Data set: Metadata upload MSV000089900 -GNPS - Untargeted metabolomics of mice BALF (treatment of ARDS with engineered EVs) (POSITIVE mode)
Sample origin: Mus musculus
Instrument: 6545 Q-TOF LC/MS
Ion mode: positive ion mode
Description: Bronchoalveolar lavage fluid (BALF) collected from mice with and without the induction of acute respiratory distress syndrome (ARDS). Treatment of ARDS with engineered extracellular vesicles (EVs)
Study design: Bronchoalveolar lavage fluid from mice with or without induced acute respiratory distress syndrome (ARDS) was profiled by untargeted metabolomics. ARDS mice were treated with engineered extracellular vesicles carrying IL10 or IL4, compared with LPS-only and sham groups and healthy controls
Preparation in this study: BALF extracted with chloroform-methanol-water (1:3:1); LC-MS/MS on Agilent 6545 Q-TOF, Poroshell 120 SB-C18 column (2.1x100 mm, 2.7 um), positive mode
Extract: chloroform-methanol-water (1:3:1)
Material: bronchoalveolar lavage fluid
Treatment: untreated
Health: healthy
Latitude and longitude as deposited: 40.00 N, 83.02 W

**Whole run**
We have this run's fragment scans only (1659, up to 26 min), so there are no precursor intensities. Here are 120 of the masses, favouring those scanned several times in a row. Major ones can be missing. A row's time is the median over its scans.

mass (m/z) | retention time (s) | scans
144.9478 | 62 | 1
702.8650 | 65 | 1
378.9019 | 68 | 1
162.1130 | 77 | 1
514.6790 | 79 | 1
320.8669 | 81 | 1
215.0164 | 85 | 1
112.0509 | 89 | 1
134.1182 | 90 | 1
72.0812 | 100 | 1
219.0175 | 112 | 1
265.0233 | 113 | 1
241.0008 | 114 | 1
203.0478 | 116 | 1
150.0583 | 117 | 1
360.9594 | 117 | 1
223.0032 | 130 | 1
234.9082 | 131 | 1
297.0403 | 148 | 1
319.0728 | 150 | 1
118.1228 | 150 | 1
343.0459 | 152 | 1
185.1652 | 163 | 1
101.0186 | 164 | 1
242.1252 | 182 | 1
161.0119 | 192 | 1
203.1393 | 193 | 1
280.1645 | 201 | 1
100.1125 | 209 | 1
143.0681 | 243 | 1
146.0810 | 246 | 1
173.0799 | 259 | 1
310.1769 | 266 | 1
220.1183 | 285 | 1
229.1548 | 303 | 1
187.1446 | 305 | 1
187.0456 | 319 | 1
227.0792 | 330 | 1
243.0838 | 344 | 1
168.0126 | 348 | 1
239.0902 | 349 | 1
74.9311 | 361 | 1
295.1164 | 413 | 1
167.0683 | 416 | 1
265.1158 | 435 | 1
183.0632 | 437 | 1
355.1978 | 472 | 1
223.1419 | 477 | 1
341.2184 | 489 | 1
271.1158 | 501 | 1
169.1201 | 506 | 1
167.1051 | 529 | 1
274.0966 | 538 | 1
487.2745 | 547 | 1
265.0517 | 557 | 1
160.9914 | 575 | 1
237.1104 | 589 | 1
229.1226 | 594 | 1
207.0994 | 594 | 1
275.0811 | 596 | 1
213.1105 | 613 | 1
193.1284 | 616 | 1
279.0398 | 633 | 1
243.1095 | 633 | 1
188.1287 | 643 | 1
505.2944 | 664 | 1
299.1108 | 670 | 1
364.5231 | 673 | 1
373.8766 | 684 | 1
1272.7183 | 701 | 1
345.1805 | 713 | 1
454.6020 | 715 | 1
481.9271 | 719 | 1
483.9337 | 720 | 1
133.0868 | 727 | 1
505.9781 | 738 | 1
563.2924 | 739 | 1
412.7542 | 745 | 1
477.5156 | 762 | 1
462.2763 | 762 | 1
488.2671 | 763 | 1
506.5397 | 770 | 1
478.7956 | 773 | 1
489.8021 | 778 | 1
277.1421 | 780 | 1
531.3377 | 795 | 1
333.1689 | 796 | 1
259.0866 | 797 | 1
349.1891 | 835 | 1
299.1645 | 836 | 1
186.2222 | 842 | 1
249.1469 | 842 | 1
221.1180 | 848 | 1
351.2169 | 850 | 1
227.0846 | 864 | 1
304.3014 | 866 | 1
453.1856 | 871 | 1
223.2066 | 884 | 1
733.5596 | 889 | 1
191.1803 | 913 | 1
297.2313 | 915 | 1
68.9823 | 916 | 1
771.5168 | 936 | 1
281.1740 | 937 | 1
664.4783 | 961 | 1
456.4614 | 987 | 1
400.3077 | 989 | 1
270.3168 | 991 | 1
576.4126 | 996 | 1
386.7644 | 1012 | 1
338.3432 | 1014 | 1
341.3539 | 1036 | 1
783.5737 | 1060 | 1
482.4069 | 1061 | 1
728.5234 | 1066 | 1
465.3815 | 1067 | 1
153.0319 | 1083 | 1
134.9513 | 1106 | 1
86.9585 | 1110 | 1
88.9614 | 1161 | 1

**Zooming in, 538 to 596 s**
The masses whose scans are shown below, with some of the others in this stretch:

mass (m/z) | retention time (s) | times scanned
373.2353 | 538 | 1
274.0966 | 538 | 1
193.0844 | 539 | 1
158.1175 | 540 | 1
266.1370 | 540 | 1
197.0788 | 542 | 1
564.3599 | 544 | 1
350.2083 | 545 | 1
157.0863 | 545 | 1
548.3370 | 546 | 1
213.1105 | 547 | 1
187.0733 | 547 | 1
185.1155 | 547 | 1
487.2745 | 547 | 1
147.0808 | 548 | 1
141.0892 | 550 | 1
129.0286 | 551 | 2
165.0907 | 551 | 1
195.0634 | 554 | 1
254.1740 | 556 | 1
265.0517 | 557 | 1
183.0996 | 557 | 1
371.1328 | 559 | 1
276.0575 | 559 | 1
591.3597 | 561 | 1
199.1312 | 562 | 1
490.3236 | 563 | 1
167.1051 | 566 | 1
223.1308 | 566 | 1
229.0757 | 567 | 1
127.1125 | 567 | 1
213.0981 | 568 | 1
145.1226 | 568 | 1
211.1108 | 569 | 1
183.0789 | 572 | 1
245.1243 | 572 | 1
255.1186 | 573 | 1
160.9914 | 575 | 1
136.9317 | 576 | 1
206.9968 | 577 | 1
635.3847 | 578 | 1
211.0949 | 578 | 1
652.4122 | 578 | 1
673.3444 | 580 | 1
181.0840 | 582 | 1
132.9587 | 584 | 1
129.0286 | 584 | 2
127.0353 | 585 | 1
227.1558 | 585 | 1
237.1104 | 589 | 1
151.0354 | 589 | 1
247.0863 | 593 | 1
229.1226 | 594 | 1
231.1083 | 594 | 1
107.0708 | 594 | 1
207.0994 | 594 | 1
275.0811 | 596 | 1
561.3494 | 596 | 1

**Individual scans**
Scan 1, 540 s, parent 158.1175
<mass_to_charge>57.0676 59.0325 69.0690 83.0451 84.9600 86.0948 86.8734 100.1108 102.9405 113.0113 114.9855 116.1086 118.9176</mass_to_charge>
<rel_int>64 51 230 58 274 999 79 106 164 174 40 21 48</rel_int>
Likely formula C8H15NO2 ([M+H]+, ion C8H16NO2+). Some main peaks are unassigned, so the spectrum may be mixed.

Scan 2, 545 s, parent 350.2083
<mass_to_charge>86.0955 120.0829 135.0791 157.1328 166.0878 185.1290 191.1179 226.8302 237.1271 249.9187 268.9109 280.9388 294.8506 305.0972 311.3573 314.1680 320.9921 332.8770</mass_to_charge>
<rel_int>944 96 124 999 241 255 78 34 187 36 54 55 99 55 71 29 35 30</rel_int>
[M+H]+ of C18H27N3O4; probably Ile-Ala-Phe, CCC(C)C(N)C(=O)NC(C)C(=O)NC(Cc1ccccc1)C(=O)O or a near isomer. (p = 0.71). Class: Polypeptides.
Peaks: 237.1271: C17H17O+; 191.1179: C11H15N2O+; 185.1290: C9H17N2O2+; 157.1328: C8H17N2O+; 135.0791: C7H9N3+•; 86.0955: C5H12N+

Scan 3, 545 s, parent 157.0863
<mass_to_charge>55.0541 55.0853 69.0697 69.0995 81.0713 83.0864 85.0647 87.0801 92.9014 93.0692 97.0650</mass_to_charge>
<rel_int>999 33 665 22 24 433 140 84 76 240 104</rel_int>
Ion formula C8H13O3+; adduct and structure open. (p = 1.00).
Peaks: 97.0650: C6H9O+ (loss of C2H4O2); 93.0692: C7H9+ (loss of CH2O2 + H2O); 87.0801: C5H11O+ (loss of C3H2O2); 85.0647: C5H9O+ (loss of C3H4O2); 83.0864: C6H11+ (loss of C2H2O3); 69.0697: C5H9+ (loss of C3H4O3); 55.0541: C4H7+

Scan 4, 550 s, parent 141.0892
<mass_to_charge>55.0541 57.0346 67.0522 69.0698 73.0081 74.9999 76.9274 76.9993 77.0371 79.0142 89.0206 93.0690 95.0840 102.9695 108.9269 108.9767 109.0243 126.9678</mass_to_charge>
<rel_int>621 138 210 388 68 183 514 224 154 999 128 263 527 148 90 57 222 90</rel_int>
Ion formula probably C6H14NaO2+. (p = 0.66).
Structure candidates for C6H14O2 [M+Na]+, most likely first: 1,6-hexanediol, OCCCCCCO (0.25); Pinacol, CC(C)(O)C(C)(C)O (0.04); other (0.71)
Peaks: 69.0698: C5H9+; 57.0346: C3H5O+; 55.0541: C4H7+

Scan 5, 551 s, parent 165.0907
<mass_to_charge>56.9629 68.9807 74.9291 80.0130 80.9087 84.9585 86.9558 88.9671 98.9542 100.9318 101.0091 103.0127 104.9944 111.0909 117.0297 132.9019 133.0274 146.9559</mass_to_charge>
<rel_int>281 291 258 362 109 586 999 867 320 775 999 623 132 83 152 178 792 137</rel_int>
Ion formula probably C10H13O2+. This scan alone may not settle the call. Some main peaks are unassigned, so the spectrum may be mixed.

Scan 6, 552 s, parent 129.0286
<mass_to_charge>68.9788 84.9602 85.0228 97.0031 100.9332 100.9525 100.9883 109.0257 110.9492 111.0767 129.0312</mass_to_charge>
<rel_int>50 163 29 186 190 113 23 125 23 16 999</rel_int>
Likely inorganic or metal-containing ion. (p = 0.80)

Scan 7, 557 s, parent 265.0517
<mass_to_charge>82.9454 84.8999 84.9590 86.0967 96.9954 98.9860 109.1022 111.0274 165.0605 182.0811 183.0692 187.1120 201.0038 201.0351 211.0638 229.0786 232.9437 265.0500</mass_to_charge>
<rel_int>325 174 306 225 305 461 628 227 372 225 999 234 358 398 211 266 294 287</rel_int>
Mass differences fit CH2O2 + H2O to 201.0351.

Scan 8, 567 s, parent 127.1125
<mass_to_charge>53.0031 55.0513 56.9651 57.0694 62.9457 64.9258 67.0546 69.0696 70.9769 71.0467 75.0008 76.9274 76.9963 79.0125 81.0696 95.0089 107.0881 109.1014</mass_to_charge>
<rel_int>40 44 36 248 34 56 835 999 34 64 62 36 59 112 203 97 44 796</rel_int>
Likely formula C8H14O ([M+H]+, ion C8H15O+). (p = 0.79). Class: Organooxygen compounds.
Structure candidates for C8H14O [M+H]+, most likely first: sulcatone, CC(=O)CCC=C(C)C (0.22); 5-Octen-2-one, CCC=CCCC(C)=O (0.07); 3,3-dimethylcyclohexan-1-one, CC1(C)CCCC(=O)C1 (0.04); 5-Methyl-5-hepten-2-one, CC=C(C)CCC(C)=O (0.03); other (0.64)
Peaks: 109.1014: C8H13+ (loss of H2O); 81.0696: C6H9+ (loss of C2H6O); 69.0696: C5H9+ (loss of C3H6O); 67.0546: C5H7+ (loss of C3H8O); 57.0694: C4H9+ (loss of C4H6O)

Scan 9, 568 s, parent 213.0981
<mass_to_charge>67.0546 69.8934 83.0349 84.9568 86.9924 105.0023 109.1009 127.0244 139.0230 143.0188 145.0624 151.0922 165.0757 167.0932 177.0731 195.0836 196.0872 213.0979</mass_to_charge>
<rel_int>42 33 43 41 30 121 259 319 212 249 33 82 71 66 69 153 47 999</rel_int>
Tentative formulas, best first: C8H13N4O3+ 0.38. Mass differences fit CH2O2 to 167.0932.

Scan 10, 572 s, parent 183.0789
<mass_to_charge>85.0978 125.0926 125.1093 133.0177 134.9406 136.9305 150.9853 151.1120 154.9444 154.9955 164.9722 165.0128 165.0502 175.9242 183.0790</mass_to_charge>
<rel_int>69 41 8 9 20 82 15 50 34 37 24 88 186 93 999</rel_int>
Ion formula C8H16KO2+; adduct and structure open. This ion alone may not settle the call.

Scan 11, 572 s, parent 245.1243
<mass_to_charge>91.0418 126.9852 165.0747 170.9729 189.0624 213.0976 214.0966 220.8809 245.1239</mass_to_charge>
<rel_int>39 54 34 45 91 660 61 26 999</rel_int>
Tentative formulas, best first: C9H17N4O4+ 0.17. Mass differences fit CH4O to 213.0976, C4H8 to 189.0624.

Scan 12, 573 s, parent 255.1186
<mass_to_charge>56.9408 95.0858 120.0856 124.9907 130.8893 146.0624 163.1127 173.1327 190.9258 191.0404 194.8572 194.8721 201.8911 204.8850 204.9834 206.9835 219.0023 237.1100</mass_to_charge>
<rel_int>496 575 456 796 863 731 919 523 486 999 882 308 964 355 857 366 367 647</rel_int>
Not annotated.

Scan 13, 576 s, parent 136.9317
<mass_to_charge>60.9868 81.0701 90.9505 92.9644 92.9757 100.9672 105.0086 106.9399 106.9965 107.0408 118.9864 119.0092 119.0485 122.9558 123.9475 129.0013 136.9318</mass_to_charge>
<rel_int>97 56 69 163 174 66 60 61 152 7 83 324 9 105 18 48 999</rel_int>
Likely inorganic or metal-containing ion. This scan alone may not settle the call. (p = 0.77)

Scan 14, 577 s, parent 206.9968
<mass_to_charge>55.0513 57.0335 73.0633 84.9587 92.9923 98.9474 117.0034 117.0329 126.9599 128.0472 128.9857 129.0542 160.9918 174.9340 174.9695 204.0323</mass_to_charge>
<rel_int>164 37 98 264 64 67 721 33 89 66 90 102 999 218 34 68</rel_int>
Reads as calcium adduct ion (CaC8H7O4+). (p = 0.54)

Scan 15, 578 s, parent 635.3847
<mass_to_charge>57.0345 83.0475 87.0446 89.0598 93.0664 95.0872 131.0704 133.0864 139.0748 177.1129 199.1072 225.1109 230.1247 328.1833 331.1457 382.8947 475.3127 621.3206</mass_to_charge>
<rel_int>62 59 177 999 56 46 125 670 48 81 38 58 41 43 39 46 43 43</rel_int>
Likely HO-PEG14-OH, OCCOCCOCCOCCOCCOCCOCCOCCOCCOCCOCCOCCOCCOCCO (C28H58O15, [M+H]+). (p = 0.76). Class: Organooxygen compounds. This scan alone may not settle the call.
Structure candidates for C28H58O15 [M+H]+, most likely first: HO-PEG14-OH, OCCOCCOCCOCCOCCOCCOCCOCCOCCOCCOCCOCCOCCOCCO (0.76); other (0.24)
Peaks: 225.1109: C12H17O4+; 177.1129: C8H17O4+; 139.0748: C8H11O2+; 133.0864: C6H13O3+; 131.0704: C6H11O3+; 89.0598: C4H9O2+; 87.0446: C4H7O2+; 57.0345: C3H5O+

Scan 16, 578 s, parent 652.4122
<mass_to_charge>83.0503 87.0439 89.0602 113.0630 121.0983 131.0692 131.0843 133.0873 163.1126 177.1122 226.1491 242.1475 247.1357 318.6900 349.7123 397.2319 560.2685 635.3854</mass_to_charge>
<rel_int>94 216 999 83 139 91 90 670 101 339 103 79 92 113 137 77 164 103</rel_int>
Elutes with scan 15, and together they fit one molecule, C28H58O15, as [M+H]+ there and [M+NH4]+ here. That would make the ion C28H62NO15+.
Peaks: 635.3854: C28H59O15+ (loss of NH3); 177.1122: C8H17O4+; 163.1126: C11H15O+; 131.0843: C10H11+; 131.0692: C6H11O3+; 89.0602: C4H9O2+; 87.0439: C4H7O2+; 83.0503: C5H7O+

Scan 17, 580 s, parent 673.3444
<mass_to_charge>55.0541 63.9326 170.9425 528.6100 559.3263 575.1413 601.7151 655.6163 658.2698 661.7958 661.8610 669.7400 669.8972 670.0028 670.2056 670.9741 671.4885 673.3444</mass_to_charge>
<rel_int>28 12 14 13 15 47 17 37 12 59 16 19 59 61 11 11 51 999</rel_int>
Appears at about the same time as scan 15, and the two masses fit one molecule, C28H58O15, as [M+H]+ there and [M+K]+ here. So this ion is probably C28H58KO15+.

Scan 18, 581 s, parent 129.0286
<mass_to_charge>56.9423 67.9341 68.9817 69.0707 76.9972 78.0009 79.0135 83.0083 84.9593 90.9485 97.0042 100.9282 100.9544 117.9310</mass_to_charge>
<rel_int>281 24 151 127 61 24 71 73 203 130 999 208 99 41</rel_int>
Likely inorganic or metal-containing ion. This scan alone may not settle the call. (p = 0.76)

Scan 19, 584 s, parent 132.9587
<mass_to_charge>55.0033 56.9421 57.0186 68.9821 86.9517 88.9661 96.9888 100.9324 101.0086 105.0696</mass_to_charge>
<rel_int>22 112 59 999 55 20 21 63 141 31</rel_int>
Likely inorganic or metal-containing ion. (p = 0.80)

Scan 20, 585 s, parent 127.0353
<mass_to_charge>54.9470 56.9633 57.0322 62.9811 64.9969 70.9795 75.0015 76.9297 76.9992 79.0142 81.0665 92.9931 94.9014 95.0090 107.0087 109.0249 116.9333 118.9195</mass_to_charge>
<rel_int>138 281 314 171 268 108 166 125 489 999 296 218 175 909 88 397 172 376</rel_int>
Reads as magnesium adduct ion (MgC3H7N2O2+). (p = 0.71)

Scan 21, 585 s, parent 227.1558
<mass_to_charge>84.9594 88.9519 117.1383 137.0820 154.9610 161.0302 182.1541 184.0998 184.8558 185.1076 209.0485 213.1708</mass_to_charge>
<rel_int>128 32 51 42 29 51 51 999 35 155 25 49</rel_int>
Tentative formulas, best first: C15H19N2+ 0.60. If right, neutral C15H18N2, [M+H]+. Mass differences fit C3H6 to 185.1076.

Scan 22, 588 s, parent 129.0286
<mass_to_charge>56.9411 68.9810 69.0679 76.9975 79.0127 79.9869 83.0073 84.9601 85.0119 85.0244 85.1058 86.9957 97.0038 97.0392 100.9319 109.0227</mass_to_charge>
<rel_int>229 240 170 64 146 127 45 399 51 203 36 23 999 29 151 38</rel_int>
Likely inorganic or metal-containing ion. This scan alone may not settle the call. (p = 0.78)

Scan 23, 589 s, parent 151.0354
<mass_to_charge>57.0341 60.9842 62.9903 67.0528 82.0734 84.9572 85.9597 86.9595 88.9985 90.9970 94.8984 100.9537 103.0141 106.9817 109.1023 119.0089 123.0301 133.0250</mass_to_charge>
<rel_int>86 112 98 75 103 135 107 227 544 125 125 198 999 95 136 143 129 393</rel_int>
Mass differences fit H2O to 133.0250, CH4O to 119.0089.

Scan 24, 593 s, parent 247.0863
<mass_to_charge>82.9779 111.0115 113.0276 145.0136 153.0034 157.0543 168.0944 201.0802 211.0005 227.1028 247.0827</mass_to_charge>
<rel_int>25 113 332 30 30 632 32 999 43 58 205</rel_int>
Reads as calcium adduct ion (CaC9H19O5+). (p = 0.79)

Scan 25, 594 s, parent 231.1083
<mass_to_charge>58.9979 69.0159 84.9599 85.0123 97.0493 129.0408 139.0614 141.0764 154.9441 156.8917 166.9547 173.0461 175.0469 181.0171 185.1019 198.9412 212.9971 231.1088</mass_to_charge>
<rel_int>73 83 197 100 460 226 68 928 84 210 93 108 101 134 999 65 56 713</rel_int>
Mass differences fit CH2O2 to 185.1019.

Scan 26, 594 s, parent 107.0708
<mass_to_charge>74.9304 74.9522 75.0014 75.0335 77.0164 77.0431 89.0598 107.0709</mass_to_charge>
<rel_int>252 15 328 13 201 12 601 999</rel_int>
Likely Diethylene glycol, OCCOCCO (C4H10O3, [M+H]+).

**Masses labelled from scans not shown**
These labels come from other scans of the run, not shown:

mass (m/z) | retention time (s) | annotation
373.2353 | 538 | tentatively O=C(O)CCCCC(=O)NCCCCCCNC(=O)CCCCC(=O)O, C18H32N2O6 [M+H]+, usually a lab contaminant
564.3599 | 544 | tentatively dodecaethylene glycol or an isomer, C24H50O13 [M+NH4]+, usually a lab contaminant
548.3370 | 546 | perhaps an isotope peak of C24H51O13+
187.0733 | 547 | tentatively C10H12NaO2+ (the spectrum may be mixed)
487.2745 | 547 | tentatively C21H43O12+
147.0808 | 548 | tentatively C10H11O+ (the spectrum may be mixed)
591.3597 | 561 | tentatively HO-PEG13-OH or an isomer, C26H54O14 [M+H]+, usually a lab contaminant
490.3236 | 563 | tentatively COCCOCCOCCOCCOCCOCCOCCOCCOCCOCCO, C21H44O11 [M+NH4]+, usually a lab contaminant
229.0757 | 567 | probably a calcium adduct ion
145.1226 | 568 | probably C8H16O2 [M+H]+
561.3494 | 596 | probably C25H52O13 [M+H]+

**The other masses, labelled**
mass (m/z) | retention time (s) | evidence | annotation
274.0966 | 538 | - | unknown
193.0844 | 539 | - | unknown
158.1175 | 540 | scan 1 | probably C8H15NO2 [M+H]+ (the spectrum may be mixed)
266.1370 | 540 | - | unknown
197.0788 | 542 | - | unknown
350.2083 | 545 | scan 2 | likely Ile-Ala-Phe or an isomer, C18H27N3O4 [M+H]+
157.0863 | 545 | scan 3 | C8H13O3+
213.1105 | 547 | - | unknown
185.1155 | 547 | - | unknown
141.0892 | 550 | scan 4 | tentatively C6H14NaO2+
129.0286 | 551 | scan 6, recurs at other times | probably an inorganic or metal-containing ion (perhaps background, or a peak's tail)
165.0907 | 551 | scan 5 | tentatively C10H13O2+ (the spectrum may be mixed)
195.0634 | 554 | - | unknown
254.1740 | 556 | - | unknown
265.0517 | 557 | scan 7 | unknown
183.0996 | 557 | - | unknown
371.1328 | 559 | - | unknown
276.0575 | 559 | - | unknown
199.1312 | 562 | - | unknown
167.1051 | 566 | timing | probably [M+Na]+ of the molecule that gives 145.1226 (C8H16O2)
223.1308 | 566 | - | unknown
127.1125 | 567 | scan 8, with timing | probably [M+H-H2O]+ of the molecule that gives 145.1226 (C8H16O2)
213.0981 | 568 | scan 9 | unknown
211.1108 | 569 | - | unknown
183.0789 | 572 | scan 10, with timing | probably [M+K]+ of the molecule that gives 145.1226 (C8H16O2)
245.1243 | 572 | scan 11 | unknown
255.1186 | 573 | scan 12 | unknown
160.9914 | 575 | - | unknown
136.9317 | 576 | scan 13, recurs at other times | probably an inorganic or metal-containing ion (perhaps background, or a peak's tail)
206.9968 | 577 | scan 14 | probably a calcium adduct ion
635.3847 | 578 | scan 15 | likely HO-PEG14-OH, C28H58O15 [M+H]+, usually a lab contaminant
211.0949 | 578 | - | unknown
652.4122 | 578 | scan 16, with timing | probably [M+NH4]+ of the molecule that gives 635.3847 (likely HO-PEG14-OH), usually a lab contaminant
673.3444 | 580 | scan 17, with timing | probably [M+K]+ of the molecule that gives 635.3847 (likely HO-PEG14-OH), usually a lab contaminant
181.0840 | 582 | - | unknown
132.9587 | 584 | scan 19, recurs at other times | probably an inorganic or metal-containing ion (perhaps background, or a peak's tail)
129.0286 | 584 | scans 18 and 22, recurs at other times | probably an inorganic or metal-containing ion (perhaps background, or a peak's tail)
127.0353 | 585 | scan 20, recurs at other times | probably a magnesium adduct ion (perhaps background, or a peak's tail)
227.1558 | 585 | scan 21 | unknown
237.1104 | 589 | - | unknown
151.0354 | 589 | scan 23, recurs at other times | unknown (perhaps background, or a peak's tail)
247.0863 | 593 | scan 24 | probably a calcium adduct ion
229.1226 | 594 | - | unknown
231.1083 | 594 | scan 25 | unknown
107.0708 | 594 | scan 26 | likely Diethylene glycol, C4H10O3 [M+H]+, usually a lab contaminant
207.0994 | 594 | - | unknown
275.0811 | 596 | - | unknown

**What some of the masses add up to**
- At 568 s, 4 masses probably come from one molecule, C8H16O2: 145.1226 [M+H]+, 167.1051 [M+Na]+, 183.0789 [M+K]+ and 127.1125 [M+H-H2O]+.
- At 578 s, 3 masses probably come from one molecule, likely HO-PEG14-OH (C28H58O15), usually a lab contaminant: 635.3847 [M+H]+, 652.4122 [M+NH4]+ and 673.3444 [M+K]+.